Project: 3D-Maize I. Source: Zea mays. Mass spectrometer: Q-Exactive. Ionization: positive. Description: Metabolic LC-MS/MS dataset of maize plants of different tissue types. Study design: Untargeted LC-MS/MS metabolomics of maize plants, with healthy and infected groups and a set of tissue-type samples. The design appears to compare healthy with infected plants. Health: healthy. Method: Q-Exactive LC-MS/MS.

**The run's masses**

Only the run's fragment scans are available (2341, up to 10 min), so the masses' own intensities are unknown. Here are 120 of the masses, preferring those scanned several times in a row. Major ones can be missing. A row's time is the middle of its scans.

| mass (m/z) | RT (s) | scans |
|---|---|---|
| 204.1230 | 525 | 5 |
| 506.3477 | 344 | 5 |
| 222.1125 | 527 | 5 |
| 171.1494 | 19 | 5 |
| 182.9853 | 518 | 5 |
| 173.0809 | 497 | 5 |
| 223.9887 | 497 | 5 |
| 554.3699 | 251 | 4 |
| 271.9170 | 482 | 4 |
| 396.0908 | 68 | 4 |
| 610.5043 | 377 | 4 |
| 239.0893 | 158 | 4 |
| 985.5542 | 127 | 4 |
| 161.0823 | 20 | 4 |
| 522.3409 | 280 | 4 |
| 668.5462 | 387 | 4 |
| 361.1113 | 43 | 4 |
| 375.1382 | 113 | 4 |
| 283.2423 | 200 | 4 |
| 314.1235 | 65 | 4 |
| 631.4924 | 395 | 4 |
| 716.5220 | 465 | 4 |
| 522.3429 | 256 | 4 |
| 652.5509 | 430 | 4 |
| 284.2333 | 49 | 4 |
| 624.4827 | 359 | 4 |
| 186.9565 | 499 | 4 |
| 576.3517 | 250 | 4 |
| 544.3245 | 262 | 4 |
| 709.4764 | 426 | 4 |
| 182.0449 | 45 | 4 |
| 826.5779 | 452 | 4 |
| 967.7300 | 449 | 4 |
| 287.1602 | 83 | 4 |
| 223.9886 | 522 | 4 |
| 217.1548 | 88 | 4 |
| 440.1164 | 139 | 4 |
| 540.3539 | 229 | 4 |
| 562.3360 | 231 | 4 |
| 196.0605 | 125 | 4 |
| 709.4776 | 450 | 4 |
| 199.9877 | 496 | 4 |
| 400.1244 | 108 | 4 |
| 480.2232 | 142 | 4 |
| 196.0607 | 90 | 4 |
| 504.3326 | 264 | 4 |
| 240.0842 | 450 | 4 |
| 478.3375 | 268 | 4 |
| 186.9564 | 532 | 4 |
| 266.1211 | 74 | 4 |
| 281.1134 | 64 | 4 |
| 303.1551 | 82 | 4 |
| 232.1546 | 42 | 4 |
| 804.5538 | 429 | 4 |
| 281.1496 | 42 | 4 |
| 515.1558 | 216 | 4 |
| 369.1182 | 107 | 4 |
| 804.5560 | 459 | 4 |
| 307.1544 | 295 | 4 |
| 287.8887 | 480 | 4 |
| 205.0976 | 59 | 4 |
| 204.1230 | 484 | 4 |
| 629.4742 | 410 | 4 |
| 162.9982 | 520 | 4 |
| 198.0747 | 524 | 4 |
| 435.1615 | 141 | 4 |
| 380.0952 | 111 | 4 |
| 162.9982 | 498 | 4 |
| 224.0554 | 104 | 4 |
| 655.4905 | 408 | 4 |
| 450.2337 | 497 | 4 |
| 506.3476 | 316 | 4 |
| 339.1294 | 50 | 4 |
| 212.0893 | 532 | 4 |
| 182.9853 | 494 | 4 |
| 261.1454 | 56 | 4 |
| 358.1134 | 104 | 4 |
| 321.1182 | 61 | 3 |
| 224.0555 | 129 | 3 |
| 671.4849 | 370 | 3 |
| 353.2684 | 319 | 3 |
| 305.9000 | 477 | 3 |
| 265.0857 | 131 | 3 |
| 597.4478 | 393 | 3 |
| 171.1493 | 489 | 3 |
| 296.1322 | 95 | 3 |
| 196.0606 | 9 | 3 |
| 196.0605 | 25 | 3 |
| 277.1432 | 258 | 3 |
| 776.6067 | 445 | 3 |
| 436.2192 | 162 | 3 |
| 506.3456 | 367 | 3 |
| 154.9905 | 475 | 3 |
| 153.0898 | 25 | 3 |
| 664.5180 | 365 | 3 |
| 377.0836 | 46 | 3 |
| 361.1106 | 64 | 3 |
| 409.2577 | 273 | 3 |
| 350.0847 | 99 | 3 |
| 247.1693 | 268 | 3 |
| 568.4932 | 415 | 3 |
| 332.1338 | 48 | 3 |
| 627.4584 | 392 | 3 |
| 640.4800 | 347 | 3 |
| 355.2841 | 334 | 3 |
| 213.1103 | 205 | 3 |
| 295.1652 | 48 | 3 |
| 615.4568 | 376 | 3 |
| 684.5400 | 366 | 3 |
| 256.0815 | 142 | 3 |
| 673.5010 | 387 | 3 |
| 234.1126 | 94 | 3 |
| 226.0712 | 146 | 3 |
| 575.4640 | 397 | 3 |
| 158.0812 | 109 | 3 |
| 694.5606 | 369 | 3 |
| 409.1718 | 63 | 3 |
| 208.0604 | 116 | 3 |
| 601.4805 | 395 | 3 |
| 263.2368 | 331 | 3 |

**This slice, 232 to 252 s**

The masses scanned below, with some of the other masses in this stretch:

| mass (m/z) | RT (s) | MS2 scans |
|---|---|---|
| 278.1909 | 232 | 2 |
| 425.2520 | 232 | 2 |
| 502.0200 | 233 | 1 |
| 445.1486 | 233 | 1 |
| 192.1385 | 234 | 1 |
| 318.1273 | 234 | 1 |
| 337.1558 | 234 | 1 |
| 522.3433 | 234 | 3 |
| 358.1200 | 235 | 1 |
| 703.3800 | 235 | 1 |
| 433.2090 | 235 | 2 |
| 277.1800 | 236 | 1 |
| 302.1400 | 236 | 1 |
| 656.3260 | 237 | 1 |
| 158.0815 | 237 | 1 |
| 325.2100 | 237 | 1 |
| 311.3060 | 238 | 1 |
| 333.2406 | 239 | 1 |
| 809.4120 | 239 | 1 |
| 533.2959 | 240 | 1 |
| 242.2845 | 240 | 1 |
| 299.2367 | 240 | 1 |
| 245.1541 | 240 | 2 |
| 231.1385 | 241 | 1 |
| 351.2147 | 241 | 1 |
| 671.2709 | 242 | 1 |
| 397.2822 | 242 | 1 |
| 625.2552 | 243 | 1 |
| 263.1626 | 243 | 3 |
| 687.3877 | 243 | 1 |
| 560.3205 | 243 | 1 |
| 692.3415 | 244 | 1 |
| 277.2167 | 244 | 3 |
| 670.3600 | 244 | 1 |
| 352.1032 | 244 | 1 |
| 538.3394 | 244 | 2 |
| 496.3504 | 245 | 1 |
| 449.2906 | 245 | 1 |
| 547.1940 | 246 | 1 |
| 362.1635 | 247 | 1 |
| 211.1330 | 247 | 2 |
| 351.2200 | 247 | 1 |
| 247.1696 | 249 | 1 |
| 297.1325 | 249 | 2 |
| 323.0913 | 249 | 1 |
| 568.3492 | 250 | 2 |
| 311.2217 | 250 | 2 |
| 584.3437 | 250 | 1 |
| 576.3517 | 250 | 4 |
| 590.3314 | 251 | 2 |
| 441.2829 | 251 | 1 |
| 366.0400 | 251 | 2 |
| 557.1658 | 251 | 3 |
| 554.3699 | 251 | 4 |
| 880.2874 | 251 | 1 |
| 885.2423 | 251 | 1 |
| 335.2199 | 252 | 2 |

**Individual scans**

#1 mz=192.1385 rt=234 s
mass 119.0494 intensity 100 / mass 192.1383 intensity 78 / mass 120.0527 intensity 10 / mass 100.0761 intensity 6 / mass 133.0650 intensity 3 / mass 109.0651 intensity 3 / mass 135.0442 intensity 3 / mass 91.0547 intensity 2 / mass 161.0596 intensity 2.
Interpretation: The ion is C12H18NO+. Class: Benzene and substituted derivatives.
Assigned peaks: 192.1383 = precursor | 119.0494 = C8H7O+ (C4H11N lost) | 100.0761 = C5H10NO+ (C7H8 lost)

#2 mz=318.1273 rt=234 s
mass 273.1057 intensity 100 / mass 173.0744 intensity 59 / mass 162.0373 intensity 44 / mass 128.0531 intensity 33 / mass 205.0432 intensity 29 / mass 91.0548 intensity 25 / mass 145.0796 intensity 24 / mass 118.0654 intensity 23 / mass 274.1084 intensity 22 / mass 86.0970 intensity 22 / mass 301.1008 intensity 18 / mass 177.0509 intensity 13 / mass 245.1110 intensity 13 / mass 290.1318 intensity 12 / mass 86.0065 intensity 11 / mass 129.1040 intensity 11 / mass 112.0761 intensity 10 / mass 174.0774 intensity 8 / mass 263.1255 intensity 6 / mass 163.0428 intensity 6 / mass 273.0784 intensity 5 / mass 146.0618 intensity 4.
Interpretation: Best ion formula, uncertain: C16H20N3O2S+.
Assigned peaks: 301.1008 = C16H17N2O2S+ (NH3 lost) | 290.1318 = C15H20N3OS+ (CO lost) | 273.1057 = C15H17N2OS+ (CH3NO lost) | 245.1110 = C14H17N2S+ (C2H3NO2 lost) | 205.0432 = C10H9N2OS+ (C6H11NO lost) | 173.0744 = C7H13N2OS+ (C9H7NO lost) | 162.0373 = C9H8NS+ (C7H12N2O2 lost) | 145.0796 = C6H13N2S+ (C10H7NO2 lost) | 128.0531 = C6H10NS+ (C10H10N2O2 lost) | 118.0654 = C8H8N+ | 112.0761 = C6H10NO+ | 91.0548 = C7H7+ | 86.0970 = C5H12N+ | 86.0065 = C3H4NS+

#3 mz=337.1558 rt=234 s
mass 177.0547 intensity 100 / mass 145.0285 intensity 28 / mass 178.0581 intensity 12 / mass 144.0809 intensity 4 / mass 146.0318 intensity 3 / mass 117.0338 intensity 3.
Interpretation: [M+H]+ of C20H20N2O3, probably COc1cc(C=CC(=O)NCCc2c[nH]c3ccccc23)ccc1O.
Assigned peaks: 177.0547 = C10H9O3+ feruloyl acylium | 145.0285 = C9H5O2+ (C11H16N2O lost) | 144.0809 = C10H10N+ (C10H11NO3 lost)
Structure candidates for C20H20N2O3 [M+H]+, most likely first: COc1cc(C=CC(=O)NCCc2c[nH]c3ccccc23)ccc1O 0.76 | other 0.24

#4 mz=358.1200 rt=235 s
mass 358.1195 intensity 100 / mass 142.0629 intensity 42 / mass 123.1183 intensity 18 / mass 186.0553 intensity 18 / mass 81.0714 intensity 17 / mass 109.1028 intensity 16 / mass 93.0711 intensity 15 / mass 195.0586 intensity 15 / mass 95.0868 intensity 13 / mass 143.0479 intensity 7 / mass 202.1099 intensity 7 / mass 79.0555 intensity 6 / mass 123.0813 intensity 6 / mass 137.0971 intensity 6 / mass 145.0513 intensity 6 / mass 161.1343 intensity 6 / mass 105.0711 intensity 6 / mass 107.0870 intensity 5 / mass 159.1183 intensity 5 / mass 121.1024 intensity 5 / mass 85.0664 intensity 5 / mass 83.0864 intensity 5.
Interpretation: By mass alone: 145.0513 C7H5N4+, 137.0971 C9H13O+, 123.0813 C8H11O+. No confident formula. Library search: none.

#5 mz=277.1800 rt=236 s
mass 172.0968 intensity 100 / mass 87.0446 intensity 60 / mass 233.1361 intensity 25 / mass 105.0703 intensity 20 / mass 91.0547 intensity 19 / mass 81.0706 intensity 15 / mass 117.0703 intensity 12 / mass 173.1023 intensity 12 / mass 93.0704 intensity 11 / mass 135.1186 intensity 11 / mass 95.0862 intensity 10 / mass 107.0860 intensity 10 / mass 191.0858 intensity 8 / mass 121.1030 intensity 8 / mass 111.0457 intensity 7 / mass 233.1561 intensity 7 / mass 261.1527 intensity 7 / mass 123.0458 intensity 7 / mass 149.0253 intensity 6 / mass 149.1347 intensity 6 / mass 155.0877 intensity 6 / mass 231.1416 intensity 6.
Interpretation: By mass alone: 117.0703 C9H9+, 107.0860 C8H11+, 105.0703 C8H9+, 95.0862 C7H11+, 93.0704 C7H9+, 91.0547 C7H7+, 87.0446 C4H7O2+, 81.0706 C6H9+. No confident formula. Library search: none.

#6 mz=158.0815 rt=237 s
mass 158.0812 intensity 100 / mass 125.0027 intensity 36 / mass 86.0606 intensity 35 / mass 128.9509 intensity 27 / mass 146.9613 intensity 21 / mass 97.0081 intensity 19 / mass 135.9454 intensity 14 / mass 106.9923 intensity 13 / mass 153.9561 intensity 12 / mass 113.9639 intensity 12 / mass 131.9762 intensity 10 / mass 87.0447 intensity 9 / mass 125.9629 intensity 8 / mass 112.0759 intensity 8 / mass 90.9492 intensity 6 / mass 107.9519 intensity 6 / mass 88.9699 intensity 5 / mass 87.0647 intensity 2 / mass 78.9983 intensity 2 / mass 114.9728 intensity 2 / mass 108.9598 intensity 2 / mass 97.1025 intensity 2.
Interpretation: Best ion formula, uncertain: C7H12NO3+. This ion alone may not settle the call. Some main peaks are unassigned, so the spectrum may be mixed.

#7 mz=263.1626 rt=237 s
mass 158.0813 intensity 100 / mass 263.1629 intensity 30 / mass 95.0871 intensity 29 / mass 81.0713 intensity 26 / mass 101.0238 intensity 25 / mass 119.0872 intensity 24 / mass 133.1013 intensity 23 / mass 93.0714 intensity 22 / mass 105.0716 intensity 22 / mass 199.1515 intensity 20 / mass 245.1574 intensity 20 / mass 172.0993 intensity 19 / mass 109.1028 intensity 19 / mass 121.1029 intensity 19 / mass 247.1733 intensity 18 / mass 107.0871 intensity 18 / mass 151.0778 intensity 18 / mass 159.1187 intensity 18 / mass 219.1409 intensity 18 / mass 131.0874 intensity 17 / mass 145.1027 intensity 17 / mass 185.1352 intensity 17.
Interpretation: Precursor loses C3H9NO2 to 172.0993. By mass alone: 133.1013 C10H13+, 101.0238 C4H5O3+. No confident formula. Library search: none.

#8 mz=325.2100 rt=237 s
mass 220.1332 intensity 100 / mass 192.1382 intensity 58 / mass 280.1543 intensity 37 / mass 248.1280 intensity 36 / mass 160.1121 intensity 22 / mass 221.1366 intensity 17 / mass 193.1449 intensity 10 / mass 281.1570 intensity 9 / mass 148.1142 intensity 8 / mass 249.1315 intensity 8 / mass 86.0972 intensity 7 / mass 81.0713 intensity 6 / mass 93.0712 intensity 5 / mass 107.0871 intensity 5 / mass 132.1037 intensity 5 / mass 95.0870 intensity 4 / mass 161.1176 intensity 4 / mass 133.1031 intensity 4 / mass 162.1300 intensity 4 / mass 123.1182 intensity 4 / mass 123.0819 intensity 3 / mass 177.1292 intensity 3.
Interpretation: By mass alone: 86.0972 C5H12N+. No confident formula. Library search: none.

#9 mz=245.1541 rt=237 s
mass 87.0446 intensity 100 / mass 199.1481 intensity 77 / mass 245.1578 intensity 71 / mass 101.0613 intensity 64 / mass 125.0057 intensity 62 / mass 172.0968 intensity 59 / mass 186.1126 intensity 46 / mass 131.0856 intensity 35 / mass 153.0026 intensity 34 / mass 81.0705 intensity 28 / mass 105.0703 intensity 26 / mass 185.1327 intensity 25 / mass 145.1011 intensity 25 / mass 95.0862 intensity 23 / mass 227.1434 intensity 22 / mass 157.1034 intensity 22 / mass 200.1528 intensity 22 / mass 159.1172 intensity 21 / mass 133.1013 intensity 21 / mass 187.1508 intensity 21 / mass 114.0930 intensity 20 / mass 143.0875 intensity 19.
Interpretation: Precursor loses H2O to 227.1434, CH2O2 to 199.1481, C2H4O2 to 185.1327. By mass alone: 159.1172 C12H15+, 145.1011 C11H13+, 133.1013 C10H13+, 131.0856 C10H11+, 105.0703 C8H9+, 95.0862 C7H11+, 87.0446 C4H7O2+, 81.0705 C6H9+. No confident formula. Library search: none.

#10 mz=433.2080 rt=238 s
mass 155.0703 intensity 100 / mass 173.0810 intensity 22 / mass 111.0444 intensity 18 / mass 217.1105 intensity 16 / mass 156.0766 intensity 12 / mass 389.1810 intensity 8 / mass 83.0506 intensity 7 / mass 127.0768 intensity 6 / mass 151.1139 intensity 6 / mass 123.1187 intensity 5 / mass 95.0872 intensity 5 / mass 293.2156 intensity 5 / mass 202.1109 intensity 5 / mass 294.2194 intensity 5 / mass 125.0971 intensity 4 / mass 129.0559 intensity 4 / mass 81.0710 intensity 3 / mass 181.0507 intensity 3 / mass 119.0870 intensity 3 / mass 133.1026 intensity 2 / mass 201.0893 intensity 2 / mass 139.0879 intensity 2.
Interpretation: By mass alone: 111.0444 C6H7O2+. Ranked ion formulas (unconfirmed): C21H29N4O6+ 0.13. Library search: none.

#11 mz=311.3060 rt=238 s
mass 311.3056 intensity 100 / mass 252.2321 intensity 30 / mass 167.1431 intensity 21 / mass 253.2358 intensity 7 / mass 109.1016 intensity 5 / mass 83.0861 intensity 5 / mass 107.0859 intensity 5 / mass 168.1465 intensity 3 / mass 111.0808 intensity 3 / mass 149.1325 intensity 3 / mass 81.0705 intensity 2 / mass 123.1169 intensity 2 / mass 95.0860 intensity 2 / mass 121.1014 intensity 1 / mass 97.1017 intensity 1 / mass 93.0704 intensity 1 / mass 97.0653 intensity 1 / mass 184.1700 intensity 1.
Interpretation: The ion is C19H39N2O+.
Assigned peaks: 311.3056 = precursor | 252.2321 = C16H30NO+ (C3H9N lost) | 167.1431 = C11H19O+ (C8H20N2 lost) | 149.1325 = C11H17+ | 111.0808 = C7H11O+ | 109.1016 = C8H13+ | 107.0859 = C8H11+ | 97.1017 = C7H13+ | 95.0860 = C7H11+ | 93.0704 = C7H9+ | 83.0861 = C6H11+ | 81.0705 = C6H9+

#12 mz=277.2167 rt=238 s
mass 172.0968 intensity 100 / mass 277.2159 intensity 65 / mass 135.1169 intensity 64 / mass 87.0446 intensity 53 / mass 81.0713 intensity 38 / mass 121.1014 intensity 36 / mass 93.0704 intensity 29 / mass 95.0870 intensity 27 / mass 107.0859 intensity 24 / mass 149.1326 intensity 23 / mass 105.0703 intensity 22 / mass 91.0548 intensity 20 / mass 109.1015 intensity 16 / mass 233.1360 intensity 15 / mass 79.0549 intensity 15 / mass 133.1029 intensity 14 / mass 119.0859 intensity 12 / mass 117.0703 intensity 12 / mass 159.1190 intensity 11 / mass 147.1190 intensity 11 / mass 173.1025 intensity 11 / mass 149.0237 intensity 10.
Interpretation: The ion is C18H29O2+.
Assigned peaks: 277.2159 = precursor | 149.1326 = C11H17+ (C7H12O2 lost) | 135.1169 = C10H15+ (C8H14O2 lost) | 119.0859 = C9H11+ (C9H18O2 lost) | 117.0703 = C9H9+ (C9H20O2 lost) | 109.1015 = C8H13+ (C10H16O2 lost) | 107.0859 = C8H11+ (C10H18O2 lost) | 105.0703 = C8H9+ (C10H20O2 lost) | 93.0704 = C7H9+ (C11H20O2 lost) | 91.0548 = C7H7+ (C11H22O2 lost) | 87.0446 = C4H7O2+ (C14H22 lost) | 79.0549 = C6H7+ (C12H22O2 lost)

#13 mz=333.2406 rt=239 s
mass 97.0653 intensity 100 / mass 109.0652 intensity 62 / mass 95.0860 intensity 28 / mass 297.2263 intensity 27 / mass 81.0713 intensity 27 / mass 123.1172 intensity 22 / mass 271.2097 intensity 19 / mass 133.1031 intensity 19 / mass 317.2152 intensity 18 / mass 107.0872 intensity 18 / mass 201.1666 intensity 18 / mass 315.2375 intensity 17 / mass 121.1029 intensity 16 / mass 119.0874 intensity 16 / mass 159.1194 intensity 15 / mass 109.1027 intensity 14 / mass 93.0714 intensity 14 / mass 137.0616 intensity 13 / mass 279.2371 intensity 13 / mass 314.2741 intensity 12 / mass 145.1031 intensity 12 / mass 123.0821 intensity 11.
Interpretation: By mass alone: 109.0652 C7H9O+, 97.0653 C6H9O+, 95.0860 C7H11+. No confident formula. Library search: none.

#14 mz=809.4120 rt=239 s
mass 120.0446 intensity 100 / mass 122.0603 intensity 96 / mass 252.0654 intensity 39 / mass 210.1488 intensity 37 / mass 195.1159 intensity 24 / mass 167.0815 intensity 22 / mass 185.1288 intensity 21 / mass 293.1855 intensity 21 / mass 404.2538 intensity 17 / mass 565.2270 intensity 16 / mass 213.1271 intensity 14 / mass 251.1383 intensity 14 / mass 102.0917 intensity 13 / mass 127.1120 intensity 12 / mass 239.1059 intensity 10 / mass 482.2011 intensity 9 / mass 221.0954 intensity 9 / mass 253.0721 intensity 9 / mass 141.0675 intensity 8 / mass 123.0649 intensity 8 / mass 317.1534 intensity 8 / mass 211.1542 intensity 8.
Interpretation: By mass alone: 127.1120 C8H15O+, 122.0603 C7H8NO+, 102.0917 C5H12NO+. No confident formula. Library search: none.

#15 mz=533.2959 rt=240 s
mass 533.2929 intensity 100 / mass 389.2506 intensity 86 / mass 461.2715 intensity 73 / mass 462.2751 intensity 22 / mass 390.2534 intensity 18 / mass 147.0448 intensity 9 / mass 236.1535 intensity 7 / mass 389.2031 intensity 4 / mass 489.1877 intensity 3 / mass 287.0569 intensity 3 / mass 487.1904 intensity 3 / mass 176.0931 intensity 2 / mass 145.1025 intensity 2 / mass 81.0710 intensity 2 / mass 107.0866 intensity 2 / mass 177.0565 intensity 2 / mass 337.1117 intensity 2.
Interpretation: Best ion formula, uncertain: C24H46NaO11+. A better scan would help confirm this.
Assigned peaks: 533.2929 = precursor | 461.2715 = C21H42NaO9+ (C3H4O2 lost) | 389.2506 = C18H38NaO7+ (C6H8O4 lost) | 389.2031 = C15H33O11+ (C9H13Na lost) | 147.0448 = C9H7O2+

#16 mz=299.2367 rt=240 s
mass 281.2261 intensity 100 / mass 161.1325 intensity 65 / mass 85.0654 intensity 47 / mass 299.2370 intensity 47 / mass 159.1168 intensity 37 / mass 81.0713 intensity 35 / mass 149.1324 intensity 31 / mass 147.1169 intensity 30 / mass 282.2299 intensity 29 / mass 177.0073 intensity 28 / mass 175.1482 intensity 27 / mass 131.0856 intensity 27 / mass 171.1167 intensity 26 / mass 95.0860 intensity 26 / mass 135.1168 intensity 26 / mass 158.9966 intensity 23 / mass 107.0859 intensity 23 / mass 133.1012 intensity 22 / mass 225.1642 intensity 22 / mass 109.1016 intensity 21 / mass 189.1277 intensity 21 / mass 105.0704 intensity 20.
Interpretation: Level 2: pregnenolone | C21H32O2 | [M+H-H2O]+ | CC12CCC3C(CC=C4CC(O)CCC43C)C1CCC2C(C)=O.
Assigned peaks: 299.2370 = precursor | 281.2261 = C21H29+ (H2O lost) | 225.1642 = C17H21+ (C4H10O lost) | 189.1277 = C13H17O+ (C8H14 lost) | 175.1482 = C13H19+ (C8H12O lost) | 171.1167 = C13H15+ (C8H16O lost) | 161.1325 = C12H17+ (C9H14O lost) | 159.1168 = C12H15+ (C9H16O lost) | 149.1324 = C11H17+ (C10H14O lost) | 147.1169 = C11H15+ (C10H16O lost) | 135.1168 = C10H15+ (C11H16O lost) | 133.1012 = C10H13+ (C11H18O lost) | 131.0856 = C10H11+ (C11H20O lost) | 109.1016 = C8H13+ (C13H18O lost) | 107.0859 = C8H11+ (C13H20O lost) | 105.0704 = C8H9+ (C13H22O lost) | 95.0860 = C7H11+ | 85.0654 = C5H9O+

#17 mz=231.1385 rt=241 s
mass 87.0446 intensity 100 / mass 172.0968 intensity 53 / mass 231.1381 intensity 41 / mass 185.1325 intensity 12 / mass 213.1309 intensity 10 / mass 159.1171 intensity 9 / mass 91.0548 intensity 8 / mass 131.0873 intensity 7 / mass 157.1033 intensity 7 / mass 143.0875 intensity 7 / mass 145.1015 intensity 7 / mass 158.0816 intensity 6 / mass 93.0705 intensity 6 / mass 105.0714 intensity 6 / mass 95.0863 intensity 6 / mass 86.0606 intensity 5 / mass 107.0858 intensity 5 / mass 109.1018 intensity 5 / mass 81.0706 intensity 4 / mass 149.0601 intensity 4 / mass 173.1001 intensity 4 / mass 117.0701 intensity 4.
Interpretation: The ion is C15H19O2+.
Assigned peaks: 231.1381 = precursor | 185.1325 = C14H17+ (CH2O2 lost) | 159.1171 = C12H15+ (C3H4O2 lost) | 149.0601 = C9H9O2+ (C6H10 lost) | 145.1015 = C11H13+ (C4H6O2 lost) | 109.1018 = C8H13+ (C7H6O2 lost) | 107.0858 = C8H11+ (C7H8O2 lost) | 95.0863 = C7H11+ (C8H8O2 lost) | 93.0705 = C7H9+ (C8H10O2 lost) | 91.0548 = C7H7+ (C8H12O2 lost) | 87.0446 = C4H7O2+ (C11H12 lost) | 81.0706 = C6H9+ (C9H10O2 lost)
Structure candidates, most likely first: Dehydrocostus lactone, C=C1C(=O)OC2C1CCC(=C)C1CCC(=C)C12 as [M+H]+ 0.08 | Atractylenolide III, C=C1CCCC2(C)CC3(O)OC(=O)C(C)=C3CC12 as [M+H-H2O]+ 0.04 | C=C1C(=O)OC2C1CCC1(C)C3CC3C(=C)C21 as [M+H]+ 0.03 | other 0.85

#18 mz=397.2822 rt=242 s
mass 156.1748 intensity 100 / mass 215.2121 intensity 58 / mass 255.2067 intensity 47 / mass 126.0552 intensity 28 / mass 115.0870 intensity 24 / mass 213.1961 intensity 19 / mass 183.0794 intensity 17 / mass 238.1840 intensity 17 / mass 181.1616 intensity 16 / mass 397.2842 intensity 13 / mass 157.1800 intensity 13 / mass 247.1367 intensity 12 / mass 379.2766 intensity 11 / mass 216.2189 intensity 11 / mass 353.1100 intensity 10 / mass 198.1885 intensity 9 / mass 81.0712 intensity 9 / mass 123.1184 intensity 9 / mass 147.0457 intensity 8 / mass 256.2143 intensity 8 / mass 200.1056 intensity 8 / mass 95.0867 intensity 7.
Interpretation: By mass alone: 156.1748 C10H22N+, 126.0552 C6H8NO2+, 115.0870 C5H11N2O+. No confident formula. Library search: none.

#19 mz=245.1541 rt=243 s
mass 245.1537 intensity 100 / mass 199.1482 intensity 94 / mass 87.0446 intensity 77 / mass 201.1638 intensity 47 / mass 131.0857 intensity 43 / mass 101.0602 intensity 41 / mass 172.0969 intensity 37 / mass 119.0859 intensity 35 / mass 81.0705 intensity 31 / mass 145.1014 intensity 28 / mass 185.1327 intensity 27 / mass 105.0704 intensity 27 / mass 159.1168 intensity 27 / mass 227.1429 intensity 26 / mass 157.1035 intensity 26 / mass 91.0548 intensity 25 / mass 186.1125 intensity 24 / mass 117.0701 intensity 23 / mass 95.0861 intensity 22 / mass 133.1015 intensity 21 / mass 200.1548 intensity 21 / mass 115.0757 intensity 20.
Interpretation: The ion is C16H21O2+.
Assigned peaks: 245.1537 = precursor | 227.1429 = C16H19O+ (H2O lost) | 201.1638 = C15H21+ (CO2 lost) | 199.1482 = C15H19+ (CH2O2 lost) | 185.1327 = C14H17+ (C2H4O2 lost) | 159.1168 = C12H15+ (C4H6O2 lost) | 145.1014 = C11H13+ (C5H8O2 lost) | 133.1015 = C10H13+ (C6H8O2 lost) | 131.0857 = C10H11+ (C6H10O2 lost) | 119.0859 = C9H11+ (C7H10O2 lost) | 117.0701 = C9H9+ (C7H12O2 lost) | 115.0757 = C6H11O2+ (C10H10 lost) | 105.0704 = C8H9+ (C8H12O2 lost) | 101.0602 = C5H9O2+ (C11H12 lost) | 95.0861 = C7H11+ (C9H10O2 lost) | 91.0548 = C7H7+ (C9H14O2 lost) | 87.0446 = C4H7O2+ (C12H14 lost) | 81.0705 = C6H9+ (C10H12O2 lost)

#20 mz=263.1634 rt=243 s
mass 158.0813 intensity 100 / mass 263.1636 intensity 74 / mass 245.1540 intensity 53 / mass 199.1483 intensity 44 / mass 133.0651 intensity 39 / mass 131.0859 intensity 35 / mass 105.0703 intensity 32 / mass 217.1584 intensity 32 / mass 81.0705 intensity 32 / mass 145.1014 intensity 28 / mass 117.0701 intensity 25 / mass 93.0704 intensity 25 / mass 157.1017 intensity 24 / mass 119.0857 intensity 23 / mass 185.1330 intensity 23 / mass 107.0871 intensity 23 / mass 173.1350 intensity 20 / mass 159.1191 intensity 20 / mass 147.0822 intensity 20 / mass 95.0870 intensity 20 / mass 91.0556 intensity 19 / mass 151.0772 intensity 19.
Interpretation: The ion is C16H23O3+.

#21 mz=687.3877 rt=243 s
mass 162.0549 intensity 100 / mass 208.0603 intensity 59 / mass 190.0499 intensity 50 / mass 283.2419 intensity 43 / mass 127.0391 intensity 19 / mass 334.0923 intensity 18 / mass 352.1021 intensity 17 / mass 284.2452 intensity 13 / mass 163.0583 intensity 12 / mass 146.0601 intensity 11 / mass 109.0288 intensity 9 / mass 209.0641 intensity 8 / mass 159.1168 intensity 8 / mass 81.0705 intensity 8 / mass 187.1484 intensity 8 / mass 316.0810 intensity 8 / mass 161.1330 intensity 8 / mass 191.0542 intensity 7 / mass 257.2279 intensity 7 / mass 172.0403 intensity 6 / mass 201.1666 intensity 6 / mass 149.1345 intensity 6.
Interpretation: By mass alone: 161.1330 C12H17+, 159.1168 C12H15+, 127.0391 C6H7O3+, 109.0288 C6H5O2+, 81.0705 C6H9+. No confident formula. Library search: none.

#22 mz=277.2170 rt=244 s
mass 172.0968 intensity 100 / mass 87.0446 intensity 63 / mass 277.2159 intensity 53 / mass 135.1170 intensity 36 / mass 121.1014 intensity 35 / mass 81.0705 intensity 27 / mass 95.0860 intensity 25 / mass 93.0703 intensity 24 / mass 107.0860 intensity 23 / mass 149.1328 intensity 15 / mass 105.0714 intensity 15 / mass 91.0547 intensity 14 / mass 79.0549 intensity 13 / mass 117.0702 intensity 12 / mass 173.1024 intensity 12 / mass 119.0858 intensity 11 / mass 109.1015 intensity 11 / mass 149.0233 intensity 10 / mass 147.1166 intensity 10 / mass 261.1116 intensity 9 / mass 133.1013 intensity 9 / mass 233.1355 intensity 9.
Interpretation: The ion is C18H29O2+. A better scan would help confirm this.
Assigned peaks: 277.2159 = precursor | 149.1328 = C11H17+ (C7H12O2 lost) | 147.1166 = C11H15+ (C7H14O2 lost) | 135.1170 = C10H15+ (C8H14O2 lost) | 133.1013 = C10H13+ (C8H16O2 lost) | 119.0858 = C9H11+ (C9H18O2 lost) | 117.0702 = C9H9+ (C9H20O2 lost) | 109.1015 = C8H13+ (C10H16O2 lost) | 107.0860 = C8H11+ (C10H18O2 lost) | 95.0860 = C7H11+ (C11H18O2 lost) | 93.0703 = C7H9+ (C11H20O2 lost) | 91.0547 = C7H7+ (C11H22O2 lost) | 87.0446 = C4H7O2+ (C14H22 lost) | 81.0705 = C6H9+ (C12H20O2 lost) | 79.0549 = C6H7+ (C12H22O2 lost)

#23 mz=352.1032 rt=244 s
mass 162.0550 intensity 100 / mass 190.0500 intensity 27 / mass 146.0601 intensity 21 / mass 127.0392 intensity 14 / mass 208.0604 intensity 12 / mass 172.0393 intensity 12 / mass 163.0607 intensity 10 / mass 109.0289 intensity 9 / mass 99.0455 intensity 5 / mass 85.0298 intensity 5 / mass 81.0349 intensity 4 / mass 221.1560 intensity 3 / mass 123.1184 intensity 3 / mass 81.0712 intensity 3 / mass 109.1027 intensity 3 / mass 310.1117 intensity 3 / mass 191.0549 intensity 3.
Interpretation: Precursor loses C6H10O5 to 190.0500, C6H12O6 to 172.0393. Ranked ion formulas (unconfirmed): C16H18NO8+ 0.74. If C16H18NO8+: fragment formulas: 208.0604 C10H10NO4+, 190.0500 C10H8NO3+, 172.0393 C10H6NO2+, 162.0550 C9H8NO2+, 127.0392 C6H7O3+, 109.0289 C6H5O2+. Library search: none.

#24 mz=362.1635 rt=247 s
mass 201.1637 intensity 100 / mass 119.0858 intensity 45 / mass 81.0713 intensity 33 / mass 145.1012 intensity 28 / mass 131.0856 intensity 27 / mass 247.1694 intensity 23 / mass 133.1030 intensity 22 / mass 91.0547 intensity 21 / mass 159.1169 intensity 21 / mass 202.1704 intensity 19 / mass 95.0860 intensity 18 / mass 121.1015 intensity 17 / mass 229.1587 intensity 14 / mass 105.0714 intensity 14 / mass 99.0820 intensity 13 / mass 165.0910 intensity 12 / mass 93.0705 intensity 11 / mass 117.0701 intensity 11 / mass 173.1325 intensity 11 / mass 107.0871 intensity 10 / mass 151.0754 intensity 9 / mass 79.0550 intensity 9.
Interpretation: By mass alone: 173.1325 C13H17+, 159.1169 C12H15+, 145.1012 C11H13+, 131.0856 C10H11+, 119.0858 C9H11+, 117.0701 C9H9+, 95.0860 C7H11+, 93.0705 C7H9+, 91.0547 C7H7+, 79.0550 C6H7+. No confident formula. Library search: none.

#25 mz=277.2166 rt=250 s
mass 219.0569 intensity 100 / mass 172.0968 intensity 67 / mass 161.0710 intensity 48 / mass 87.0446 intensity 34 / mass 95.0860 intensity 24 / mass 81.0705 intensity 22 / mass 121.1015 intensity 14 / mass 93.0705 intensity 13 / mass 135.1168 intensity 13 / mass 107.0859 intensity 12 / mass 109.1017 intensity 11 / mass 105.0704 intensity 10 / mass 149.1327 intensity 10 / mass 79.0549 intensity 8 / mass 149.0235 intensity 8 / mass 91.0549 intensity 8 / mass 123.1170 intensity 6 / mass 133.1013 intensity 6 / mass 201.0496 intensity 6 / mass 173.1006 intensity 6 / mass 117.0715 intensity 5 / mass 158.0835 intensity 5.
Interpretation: Best ion formula, uncertain: C18H29O2+. Some main peaks are unassigned, so the spectrum may be mixed.

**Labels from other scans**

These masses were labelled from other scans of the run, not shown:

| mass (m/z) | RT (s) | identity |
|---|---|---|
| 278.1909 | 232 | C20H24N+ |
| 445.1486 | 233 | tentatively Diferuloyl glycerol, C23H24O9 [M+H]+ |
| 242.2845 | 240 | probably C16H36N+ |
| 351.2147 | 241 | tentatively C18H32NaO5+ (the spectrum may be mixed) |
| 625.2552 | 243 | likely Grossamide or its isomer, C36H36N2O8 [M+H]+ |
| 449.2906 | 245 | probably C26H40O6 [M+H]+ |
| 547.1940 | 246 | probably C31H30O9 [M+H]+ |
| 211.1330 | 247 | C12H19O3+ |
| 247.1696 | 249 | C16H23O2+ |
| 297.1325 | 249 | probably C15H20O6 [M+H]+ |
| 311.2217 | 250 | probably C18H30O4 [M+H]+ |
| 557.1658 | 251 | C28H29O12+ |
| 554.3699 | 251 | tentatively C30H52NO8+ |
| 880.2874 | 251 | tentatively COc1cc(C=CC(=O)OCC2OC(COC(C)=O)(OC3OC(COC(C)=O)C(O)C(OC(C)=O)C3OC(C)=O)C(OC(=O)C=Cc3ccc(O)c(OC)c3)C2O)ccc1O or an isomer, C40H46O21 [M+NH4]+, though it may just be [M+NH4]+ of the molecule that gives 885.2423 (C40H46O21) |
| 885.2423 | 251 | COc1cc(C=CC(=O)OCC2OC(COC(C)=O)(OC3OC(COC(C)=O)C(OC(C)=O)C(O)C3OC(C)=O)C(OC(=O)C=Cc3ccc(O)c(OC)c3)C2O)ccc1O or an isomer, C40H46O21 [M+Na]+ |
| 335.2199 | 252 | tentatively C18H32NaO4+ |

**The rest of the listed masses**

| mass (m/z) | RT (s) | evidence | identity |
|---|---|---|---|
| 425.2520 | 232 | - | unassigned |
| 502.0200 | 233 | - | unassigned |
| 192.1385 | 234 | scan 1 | C12H18NO+ |
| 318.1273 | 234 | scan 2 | tentatively C16H20N3O2S+ |
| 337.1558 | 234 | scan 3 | likely COc1cc(C=CC(=O)NCCc2c[nH]c3ccccc23)ccc1O, C20H20N2O3 [M+H]+ |
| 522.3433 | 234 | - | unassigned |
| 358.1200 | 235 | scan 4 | unassigned |
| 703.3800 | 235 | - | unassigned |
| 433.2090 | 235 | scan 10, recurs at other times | unassigned (perhaps background, or a peak's tail) |
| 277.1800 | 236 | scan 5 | unassigned |
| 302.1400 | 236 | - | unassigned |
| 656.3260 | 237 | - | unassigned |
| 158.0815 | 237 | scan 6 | tentatively C7H12NO3+ (the spectrum may be mixed) |
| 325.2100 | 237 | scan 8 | unassigned |
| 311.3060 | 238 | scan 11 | C19H39N2O+ |
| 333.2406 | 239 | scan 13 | unassigned |
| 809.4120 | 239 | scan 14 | unassigned |
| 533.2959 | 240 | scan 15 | tentatively C24H46NaO11+ |
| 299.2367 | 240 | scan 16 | putatively pregnenolone, C21H32O2 [M+H-H2O]+ |
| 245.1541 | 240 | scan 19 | C16H21O2+ |
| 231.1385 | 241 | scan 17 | C15H19O2+ |
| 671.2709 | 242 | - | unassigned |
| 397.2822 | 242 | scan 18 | unassigned |
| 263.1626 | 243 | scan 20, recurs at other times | probably C16H23O3+ (perhaps background, or a peak's tail) |
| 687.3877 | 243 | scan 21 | unassigned |
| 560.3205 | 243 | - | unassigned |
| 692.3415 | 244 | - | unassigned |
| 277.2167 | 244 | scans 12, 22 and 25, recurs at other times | C18H29O2+ (perhaps background, or a peak's tail) |
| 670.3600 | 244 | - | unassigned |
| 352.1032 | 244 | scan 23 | unassigned |
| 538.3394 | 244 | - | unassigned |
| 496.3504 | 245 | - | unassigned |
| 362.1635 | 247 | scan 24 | unassigned |
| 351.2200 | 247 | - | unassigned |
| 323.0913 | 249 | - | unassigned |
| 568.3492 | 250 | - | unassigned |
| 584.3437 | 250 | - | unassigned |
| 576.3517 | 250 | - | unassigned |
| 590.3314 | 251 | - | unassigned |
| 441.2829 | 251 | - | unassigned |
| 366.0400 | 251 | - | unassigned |